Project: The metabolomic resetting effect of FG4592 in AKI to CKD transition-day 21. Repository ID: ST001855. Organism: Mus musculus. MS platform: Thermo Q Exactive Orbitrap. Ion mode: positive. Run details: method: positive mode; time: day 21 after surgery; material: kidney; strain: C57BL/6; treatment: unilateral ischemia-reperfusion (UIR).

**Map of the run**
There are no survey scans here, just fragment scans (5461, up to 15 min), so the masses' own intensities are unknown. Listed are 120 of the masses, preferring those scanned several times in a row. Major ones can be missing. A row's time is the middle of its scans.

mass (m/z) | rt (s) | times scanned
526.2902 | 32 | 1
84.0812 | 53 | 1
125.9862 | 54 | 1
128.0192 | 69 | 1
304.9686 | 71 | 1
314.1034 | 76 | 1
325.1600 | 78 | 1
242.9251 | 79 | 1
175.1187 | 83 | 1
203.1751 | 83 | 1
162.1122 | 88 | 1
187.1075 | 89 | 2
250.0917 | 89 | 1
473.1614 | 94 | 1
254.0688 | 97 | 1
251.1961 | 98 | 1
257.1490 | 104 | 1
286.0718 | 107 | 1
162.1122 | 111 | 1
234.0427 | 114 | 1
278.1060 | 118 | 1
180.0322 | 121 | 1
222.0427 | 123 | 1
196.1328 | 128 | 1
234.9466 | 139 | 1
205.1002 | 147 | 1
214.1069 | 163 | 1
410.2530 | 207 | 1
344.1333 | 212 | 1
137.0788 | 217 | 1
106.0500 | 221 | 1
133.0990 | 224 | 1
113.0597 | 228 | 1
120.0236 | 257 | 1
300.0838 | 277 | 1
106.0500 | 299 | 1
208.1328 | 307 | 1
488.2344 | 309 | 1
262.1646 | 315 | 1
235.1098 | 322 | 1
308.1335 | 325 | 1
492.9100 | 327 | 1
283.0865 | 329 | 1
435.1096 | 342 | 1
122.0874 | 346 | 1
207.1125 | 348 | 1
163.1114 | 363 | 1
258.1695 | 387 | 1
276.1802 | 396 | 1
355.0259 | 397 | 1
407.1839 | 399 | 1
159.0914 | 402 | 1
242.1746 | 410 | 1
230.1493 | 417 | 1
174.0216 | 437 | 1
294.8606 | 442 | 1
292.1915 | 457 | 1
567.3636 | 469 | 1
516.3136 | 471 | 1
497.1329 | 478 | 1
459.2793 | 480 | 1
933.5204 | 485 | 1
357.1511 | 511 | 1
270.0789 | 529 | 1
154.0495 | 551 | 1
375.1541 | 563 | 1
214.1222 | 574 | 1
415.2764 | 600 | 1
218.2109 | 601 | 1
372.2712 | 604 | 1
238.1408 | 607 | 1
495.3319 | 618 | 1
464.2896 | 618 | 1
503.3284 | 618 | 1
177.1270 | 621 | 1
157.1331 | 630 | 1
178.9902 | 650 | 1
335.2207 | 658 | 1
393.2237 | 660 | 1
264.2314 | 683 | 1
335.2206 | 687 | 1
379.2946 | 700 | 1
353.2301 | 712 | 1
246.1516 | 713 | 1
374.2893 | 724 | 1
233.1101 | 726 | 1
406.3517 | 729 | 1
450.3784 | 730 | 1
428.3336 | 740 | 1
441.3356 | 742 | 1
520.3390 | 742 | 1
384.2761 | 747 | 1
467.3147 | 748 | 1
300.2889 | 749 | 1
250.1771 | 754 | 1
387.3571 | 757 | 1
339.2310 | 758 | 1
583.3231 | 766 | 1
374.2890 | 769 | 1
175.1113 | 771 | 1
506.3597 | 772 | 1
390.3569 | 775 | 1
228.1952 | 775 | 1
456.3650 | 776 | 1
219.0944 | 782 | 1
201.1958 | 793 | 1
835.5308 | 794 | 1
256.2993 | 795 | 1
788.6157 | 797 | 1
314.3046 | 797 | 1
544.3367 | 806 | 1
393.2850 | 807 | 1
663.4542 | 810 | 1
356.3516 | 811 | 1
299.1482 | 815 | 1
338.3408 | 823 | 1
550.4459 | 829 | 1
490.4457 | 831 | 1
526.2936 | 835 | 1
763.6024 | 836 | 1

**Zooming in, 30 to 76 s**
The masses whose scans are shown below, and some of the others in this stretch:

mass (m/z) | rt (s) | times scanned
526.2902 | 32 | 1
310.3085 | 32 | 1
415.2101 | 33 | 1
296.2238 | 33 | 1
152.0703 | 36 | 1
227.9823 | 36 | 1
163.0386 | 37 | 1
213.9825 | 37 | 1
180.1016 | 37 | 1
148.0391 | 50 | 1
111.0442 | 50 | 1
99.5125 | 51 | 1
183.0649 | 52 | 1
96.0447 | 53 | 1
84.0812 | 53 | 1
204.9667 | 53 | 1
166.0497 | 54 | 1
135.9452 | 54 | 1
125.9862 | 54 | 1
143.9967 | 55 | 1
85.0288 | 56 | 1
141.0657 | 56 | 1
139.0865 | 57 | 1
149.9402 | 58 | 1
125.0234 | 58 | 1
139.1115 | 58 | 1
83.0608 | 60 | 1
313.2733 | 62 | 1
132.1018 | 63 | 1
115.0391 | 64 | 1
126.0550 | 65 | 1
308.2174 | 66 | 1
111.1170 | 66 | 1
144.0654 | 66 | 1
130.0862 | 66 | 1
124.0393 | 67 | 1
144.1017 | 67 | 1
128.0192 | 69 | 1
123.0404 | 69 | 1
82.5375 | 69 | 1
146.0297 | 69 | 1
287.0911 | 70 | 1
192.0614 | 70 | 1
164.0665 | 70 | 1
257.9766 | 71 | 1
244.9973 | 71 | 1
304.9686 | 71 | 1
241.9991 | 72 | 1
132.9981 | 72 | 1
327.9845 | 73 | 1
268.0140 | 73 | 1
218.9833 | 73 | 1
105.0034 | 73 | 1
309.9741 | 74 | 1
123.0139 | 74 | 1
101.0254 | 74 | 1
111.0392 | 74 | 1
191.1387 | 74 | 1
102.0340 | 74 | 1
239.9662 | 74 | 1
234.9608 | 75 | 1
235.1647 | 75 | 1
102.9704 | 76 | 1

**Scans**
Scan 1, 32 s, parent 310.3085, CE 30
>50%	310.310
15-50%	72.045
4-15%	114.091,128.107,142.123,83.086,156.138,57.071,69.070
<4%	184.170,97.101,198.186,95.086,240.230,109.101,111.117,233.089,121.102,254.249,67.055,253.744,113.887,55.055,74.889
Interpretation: Probably FA 18:1 amide of dimethylamine, C20H39NO, as [M+H]+.
Fragment ions: 57.071 = C4H9+ | 69.070 = C5H9+ | 72.045 = C3H6NO+ | 83.086 = C6H11+ | 95.086 = C7H11+ | 97.101 = C7H13+ | 109.101 = C8H13+ | 111.117 = C8H15+ | 114.091 = C6H12NO+ | 128.107 = C7H14NO+ | 142.123 = C8H16NO+ | 156.138 = C9H18NO+ | 184.170 = C11H22NO+ | 198.186 = C12H24NO+ | 310.310 = precursor

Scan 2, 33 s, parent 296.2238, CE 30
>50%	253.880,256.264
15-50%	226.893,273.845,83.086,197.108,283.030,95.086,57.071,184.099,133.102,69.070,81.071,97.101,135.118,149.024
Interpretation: Low-mass fragments fit 133.102 C10H13+, 97.101 C7H13+, 95.086 C7H11+, 83.086 C6H11+, 81.071 C6H9+, 69.070 C5H9+. No formula scored well. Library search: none.

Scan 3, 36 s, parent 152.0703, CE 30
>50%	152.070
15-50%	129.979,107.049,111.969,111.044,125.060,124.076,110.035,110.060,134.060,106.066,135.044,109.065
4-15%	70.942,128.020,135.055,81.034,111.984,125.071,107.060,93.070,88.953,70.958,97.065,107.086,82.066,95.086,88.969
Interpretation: Best ion formula, uncertain: C8H10NO2+. The spectrum may be mixed.
Fragment ions: 81.034 = C5H5O+ (loss of C3H5NO) | 82.066 = C5H8N+ (loss of C3H2O2) | 93.070 = C7H9+ (loss of CHNO2) | 97.065 = C6H9O+ (loss of C2HNO) | 106.066 = C7H8N+ (loss of CH2O2) | 107.049 = C7H7O+ (loss of CH3NO) | 109.065 = C7H9O+ (loss of HNCO) | 110.060 = C6H8NO+ (loss of C2H2O) | 111.044 = C6H7O2+ (loss of C2H3N) | 124.076 = C7H10NO+ (loss of CO) | 125.060 = C7H9O2+ (loss of HCN) | 134.060 = C8H8NO+ (loss of H2O) | 135.044 = C8H7O2+ (loss of NH3) | 152.070 = precursor

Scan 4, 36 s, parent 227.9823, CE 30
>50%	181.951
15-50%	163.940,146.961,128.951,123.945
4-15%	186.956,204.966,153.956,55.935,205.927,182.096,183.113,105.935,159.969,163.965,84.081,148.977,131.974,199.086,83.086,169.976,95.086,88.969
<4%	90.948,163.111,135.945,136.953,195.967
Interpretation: Reads as inorganic or metal-containing ion.

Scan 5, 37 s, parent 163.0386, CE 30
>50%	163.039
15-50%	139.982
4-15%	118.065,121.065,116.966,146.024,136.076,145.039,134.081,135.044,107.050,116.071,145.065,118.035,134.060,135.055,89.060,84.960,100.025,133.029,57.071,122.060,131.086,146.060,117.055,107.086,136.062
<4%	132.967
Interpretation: The ion is C9H7O3+. Another ion of the same compound would help confirm this. The spectrum may be mixed.

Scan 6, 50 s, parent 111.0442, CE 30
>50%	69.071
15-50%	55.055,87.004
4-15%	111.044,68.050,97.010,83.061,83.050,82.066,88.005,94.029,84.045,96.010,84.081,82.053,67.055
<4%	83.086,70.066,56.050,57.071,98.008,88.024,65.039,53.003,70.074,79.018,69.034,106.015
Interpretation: Ion C6H7O2+, likely [M+H]+ of C6H6O2; structure open. Much of the strong signal is not assigned to this ion. The spectrum may be mixed.

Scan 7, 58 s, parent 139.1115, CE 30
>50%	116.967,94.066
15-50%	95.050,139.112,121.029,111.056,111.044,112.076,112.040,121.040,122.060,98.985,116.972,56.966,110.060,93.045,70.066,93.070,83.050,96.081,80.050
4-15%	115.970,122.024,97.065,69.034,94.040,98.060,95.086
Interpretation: Low-mass fragments fit 97.065 C6H9O+, 96.081 C6H10N+, 95.086 C7H11+, 95.050 C6H7O+, 94.066 C6H8N+, 93.070 C7H9+, 83.050 C5H7O+, 80.050 C5H6N+, 69.034 C4H5O+. No formula scored well. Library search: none. The spectrum may be mixed.

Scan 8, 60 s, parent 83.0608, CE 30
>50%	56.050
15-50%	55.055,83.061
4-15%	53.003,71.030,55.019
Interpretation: Ion C4H7N2+, likely [M+H]+ of C4H6N2; structure open.
Candidates for C4H6N2 [M+H]+, with the chance of each: Fomepizole, Cc1cn[nH]c1, p=12% | 4-methylimidazole, Cc1cnc[nH]1, p=6% | 1-Methylimidazole, Cn1ccnc1, p=5% | 2-Methylimidazole, Cc1ncc[nH]1, p=4% | not listed, p=73%
Fragment ions: 56.050 = C3H6N+ (loss of HCN) | 83.061 = precursor

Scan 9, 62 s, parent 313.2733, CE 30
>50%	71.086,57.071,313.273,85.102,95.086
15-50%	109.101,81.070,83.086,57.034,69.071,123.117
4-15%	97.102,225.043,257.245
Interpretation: Lipid MG 16:0 (C19H38O4, [M+H-H2O]+); chains and positions are not fixed.
Fragment ions: 57.034 = C3H5O+ | 57.071 = C4H9+ | 69.071 = C5H9+ | 71.086 = C5H11+ | 81.070 = C6H9+ | 83.086 = C6H11+ | 85.102 = C6H13+ | 95.086 = C7H11+ | 97.102 = C7H13+ | 109.101 = C8H13+ | 123.117 = C9H15+ | 313.273 = precursor

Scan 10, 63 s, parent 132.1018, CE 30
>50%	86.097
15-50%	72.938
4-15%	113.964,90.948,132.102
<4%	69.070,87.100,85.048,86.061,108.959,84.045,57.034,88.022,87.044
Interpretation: Ion C6H14NO2+, likely [M+H]+ of C6H13NO2; structure open. Likely class: Carboxylic acids and derivatives.
Candidates for C6H13NO2 [M+H]+, with the chance of each: Leucine, CC(C)CC(N)C(=O)O, p=26% | Isoleucine, CCC(C)C(N)C(=O)O, p=14% | not listed, p=60%
Fragment ions: 86.097 = C5H12N+ (loss of CH2O2) | 132.102 = precursor

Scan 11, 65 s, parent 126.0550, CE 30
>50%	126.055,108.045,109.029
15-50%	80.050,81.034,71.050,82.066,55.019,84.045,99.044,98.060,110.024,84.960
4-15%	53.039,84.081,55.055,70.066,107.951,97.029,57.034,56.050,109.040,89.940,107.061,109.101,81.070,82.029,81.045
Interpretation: The ion is C6H8NO2+.
Fragment ions: 53.039 = C4H5+ (loss of C2H3NO2) | 55.019 = C3H3O+ (loss of C3H5NO) | 55.055 = C4H7+ (loss of C2HNO2) | 56.050 = C3H6N+ (loss of C3H2O2) | 57.034 = C3H5O+ (loss of C3H3NO) | 70.066 = C4H8N+ (loss of C2O2) | 71.050 = C4H7O+ (loss of C2HNO) | 80.050 = C5H6N+ (loss of CH2O2) | 81.034 = C5H5O+ (loss of CH3NO) | 82.029 = C4H4NO+ (loss of C2H4O) | 82.066 = C5H8N+ (loss of CO2) | 84.045 = C4H6NO+ (loss of C2H2O) | 97.029 = C5H5O2+ (loss of CH3N) | 98.060 = C5H8NO+ (loss of CO) | 99.044 = C5H7O2+ (loss of HCN) | 108.045 = C6H6NO+ (loss of H2O) | 109.029 = C6H5O2+ (loss of NH3) | 110.024 = C5H4NO2+ (loss of CH4) | 126.055 = precursor

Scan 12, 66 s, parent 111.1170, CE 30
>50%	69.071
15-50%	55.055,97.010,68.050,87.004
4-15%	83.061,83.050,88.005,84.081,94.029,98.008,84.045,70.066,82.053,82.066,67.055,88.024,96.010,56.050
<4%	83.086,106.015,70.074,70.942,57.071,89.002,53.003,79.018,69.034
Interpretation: The ion is C8H15+.
Fragment ions: 55.055 = C4H7+ (loss of C4H8) | 67.055 = C5H7+ (loss of C3H8) | 69.071 = C5H9+ (loss of C3H6)

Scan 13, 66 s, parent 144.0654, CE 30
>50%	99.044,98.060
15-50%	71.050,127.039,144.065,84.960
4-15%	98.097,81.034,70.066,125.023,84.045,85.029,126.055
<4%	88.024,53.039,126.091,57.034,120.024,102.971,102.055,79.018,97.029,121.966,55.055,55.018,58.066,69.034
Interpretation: The ion is C6H10NO3+.
Fragment ions: 70.066 = C4H8N+ (loss of C2H2O3) | 71.050 = C4H7O+ (loss of C2H3NO2) | 81.034 = C5H5O+ (loss of CH5NO2) | 84.045 = C4H6NO+ (loss of C2H4O2) | 85.029 = C4H5O2+ (loss of C2H5NO) | 98.060 = C5H8NO+ (loss of CH2O2) | 99.044 = C5H7O2+ (loss of CH3NO) | 126.055 = C6H8NO2+ (loss of H2O) | 127.039 = C6H7O3+ (loss of NH3) | 144.065 = precursor

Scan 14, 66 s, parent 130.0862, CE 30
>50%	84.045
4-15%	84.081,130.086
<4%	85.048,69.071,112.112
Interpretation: The ion is C6H12NO2+.
Fragment ions: 84.045 = C4H6NO+ (loss of C2H6O) | 84.081 = C5H10N+ (loss of CH2O2) | 130.086 = precursor

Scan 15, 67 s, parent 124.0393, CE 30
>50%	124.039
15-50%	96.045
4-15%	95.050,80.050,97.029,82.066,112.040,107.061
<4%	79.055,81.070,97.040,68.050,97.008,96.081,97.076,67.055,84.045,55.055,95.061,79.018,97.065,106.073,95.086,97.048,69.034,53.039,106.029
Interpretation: The ion is C6H6NO2+.
Fragment ions: 68.050 = C4H6N+ (loss of C2O2) | 79.018 = C5H3O+ (loss of CH3NO) | 80.050 = C5H6N+ (loss of CO2) | 96.045 = C5H6NO+ (loss of CO) | 97.029 = C5H5O2+ (loss of HCN) | 124.039 = precursor

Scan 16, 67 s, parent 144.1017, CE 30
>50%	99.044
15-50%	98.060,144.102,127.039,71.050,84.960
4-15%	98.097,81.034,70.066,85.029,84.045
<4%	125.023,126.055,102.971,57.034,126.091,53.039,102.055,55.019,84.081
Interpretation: The ion is C7H14NO2+.
Fragment ions: 70.066 = C4H8N+ (loss of C3H6O2) | 71.050 = C4H7O+ (loss of C3H7NO) | 81.034 = C5H5O+ | 84.045 = C4H6NO+ (loss of C3H8O) | 85.029 = C4H5O2+ (loss of C3H9N) | 98.060 = C5H8NO+ (loss of C2H6O) | 98.097 = C6H12N+ (loss of CH2O2) | 99.044 = C5H7O2+ (loss of C2H7N) | 144.102 = precursor

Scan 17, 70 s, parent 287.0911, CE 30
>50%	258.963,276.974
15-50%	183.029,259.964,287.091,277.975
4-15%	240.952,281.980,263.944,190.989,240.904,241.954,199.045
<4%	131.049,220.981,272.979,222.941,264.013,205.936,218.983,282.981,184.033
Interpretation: The ion is C16H15O5+. A better scan would help confirm this. Much of the strong signal is not assigned to this ion. The spectrum may be mixed.

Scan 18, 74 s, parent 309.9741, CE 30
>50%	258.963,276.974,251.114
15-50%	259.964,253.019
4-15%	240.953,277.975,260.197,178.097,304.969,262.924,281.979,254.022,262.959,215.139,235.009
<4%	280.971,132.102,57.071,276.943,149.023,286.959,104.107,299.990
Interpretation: Reads as inorganic or metal-containing ion.

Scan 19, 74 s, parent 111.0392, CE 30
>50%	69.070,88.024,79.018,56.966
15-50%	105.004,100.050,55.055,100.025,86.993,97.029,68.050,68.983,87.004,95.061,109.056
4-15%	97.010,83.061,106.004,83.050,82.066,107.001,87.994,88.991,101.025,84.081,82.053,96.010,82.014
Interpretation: No formula scored well. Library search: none. The spectrum may be mixed.

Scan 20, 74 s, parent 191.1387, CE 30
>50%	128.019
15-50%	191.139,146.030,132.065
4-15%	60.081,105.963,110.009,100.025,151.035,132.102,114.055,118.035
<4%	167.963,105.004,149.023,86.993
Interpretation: Best ion formula, uncertain: C8H19N2O3+. Much of the strong signal is not assigned to this ion.

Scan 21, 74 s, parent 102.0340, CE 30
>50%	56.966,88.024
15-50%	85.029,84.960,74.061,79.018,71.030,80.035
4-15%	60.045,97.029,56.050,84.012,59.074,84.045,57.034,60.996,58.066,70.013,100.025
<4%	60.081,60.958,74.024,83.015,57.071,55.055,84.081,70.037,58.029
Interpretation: No formula scored well. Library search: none. The spectrum may be mixed.

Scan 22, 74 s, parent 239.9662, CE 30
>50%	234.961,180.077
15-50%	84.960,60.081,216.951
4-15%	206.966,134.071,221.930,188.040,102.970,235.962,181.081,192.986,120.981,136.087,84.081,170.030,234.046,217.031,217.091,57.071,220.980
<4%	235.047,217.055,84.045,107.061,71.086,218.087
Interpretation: Reads as inorganic or metal-containing ion. A better scan would help confirm this.

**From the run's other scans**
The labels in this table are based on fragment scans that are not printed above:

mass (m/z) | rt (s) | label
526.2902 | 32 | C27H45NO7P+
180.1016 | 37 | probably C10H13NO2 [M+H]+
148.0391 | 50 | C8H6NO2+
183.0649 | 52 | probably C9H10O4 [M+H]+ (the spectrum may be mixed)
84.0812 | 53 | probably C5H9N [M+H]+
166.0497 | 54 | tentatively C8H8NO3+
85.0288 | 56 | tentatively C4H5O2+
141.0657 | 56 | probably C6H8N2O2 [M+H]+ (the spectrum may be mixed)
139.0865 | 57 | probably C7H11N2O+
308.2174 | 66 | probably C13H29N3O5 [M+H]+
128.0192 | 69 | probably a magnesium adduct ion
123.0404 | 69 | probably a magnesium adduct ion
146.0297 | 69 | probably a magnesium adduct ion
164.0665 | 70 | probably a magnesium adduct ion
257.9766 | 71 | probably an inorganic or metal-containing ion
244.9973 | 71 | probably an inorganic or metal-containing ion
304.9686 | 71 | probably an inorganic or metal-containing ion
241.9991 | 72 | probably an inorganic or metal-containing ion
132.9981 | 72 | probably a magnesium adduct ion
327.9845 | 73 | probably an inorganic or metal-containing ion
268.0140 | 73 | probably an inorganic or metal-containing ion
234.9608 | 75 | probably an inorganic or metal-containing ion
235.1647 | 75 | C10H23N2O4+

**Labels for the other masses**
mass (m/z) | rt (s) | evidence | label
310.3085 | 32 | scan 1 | likely FA 18:1 amide of dimethylamine, C20H39NO [M+H]+, usually a lab contaminant
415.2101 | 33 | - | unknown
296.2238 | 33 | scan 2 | unknown
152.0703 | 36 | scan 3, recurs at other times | tentatively C8H10NO2+ (the spectrum may be mixed) (perhaps background, or a peak's tail)
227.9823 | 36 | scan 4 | probably an inorganic or metal-containing ion
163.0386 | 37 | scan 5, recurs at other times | probably C9H7O3+ (the spectrum may be mixed) (perhaps background, or a peak's tail)
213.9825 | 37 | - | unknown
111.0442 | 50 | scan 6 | probably C6H6O2 [M+H]+ (the spectrum may be mixed)
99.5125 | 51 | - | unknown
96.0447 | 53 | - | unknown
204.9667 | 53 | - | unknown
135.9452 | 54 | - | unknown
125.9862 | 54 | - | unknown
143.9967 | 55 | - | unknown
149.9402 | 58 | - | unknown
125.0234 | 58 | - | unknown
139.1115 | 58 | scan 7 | unknown
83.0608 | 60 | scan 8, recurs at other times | probably C4H6N2 [M+H]+ (perhaps background, or a peak's tail)
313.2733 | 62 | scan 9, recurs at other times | MG 16:0, C19H38O4 [M+H-H2O]+ (perhaps background, or a peak's tail)
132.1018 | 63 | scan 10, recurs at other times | probably C6H13NO2 [M+H]+ (perhaps background, or a peak's tail)
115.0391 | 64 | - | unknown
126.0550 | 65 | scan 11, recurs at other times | C6H8NO2+ (perhaps background, or a peak's tail)
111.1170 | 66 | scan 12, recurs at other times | C8H15+ (perhaps background, or a peak's tail)
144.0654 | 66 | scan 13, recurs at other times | C6H10NO3+ (perhaps background, or a peak's tail)
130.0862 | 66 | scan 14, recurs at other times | C6H12NO2+ (perhaps background, or a peak's tail)
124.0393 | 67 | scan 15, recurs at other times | C6H6NO2+ (perhaps background, or a peak's tail)
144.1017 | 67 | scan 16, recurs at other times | C7H14NO2+ (perhaps background, or a peak's tail)
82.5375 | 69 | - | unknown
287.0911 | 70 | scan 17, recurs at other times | probably C16H15O5+ (the spectrum may be mixed) (perhaps background, or a peak's tail)
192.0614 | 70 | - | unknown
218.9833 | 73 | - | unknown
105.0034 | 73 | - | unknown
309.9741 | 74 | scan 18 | probably an inorganic or metal-containing ion
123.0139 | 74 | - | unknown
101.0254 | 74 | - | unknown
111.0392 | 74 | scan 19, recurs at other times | unknown (perhaps background, or a peak's tail)
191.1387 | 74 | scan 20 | tentatively C8H19N2O3+ (the spectrum may be mixed)
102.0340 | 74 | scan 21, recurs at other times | unknown (perhaps background, or a peak's tail)
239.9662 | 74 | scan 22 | probably an inorganic or metal-containing ion
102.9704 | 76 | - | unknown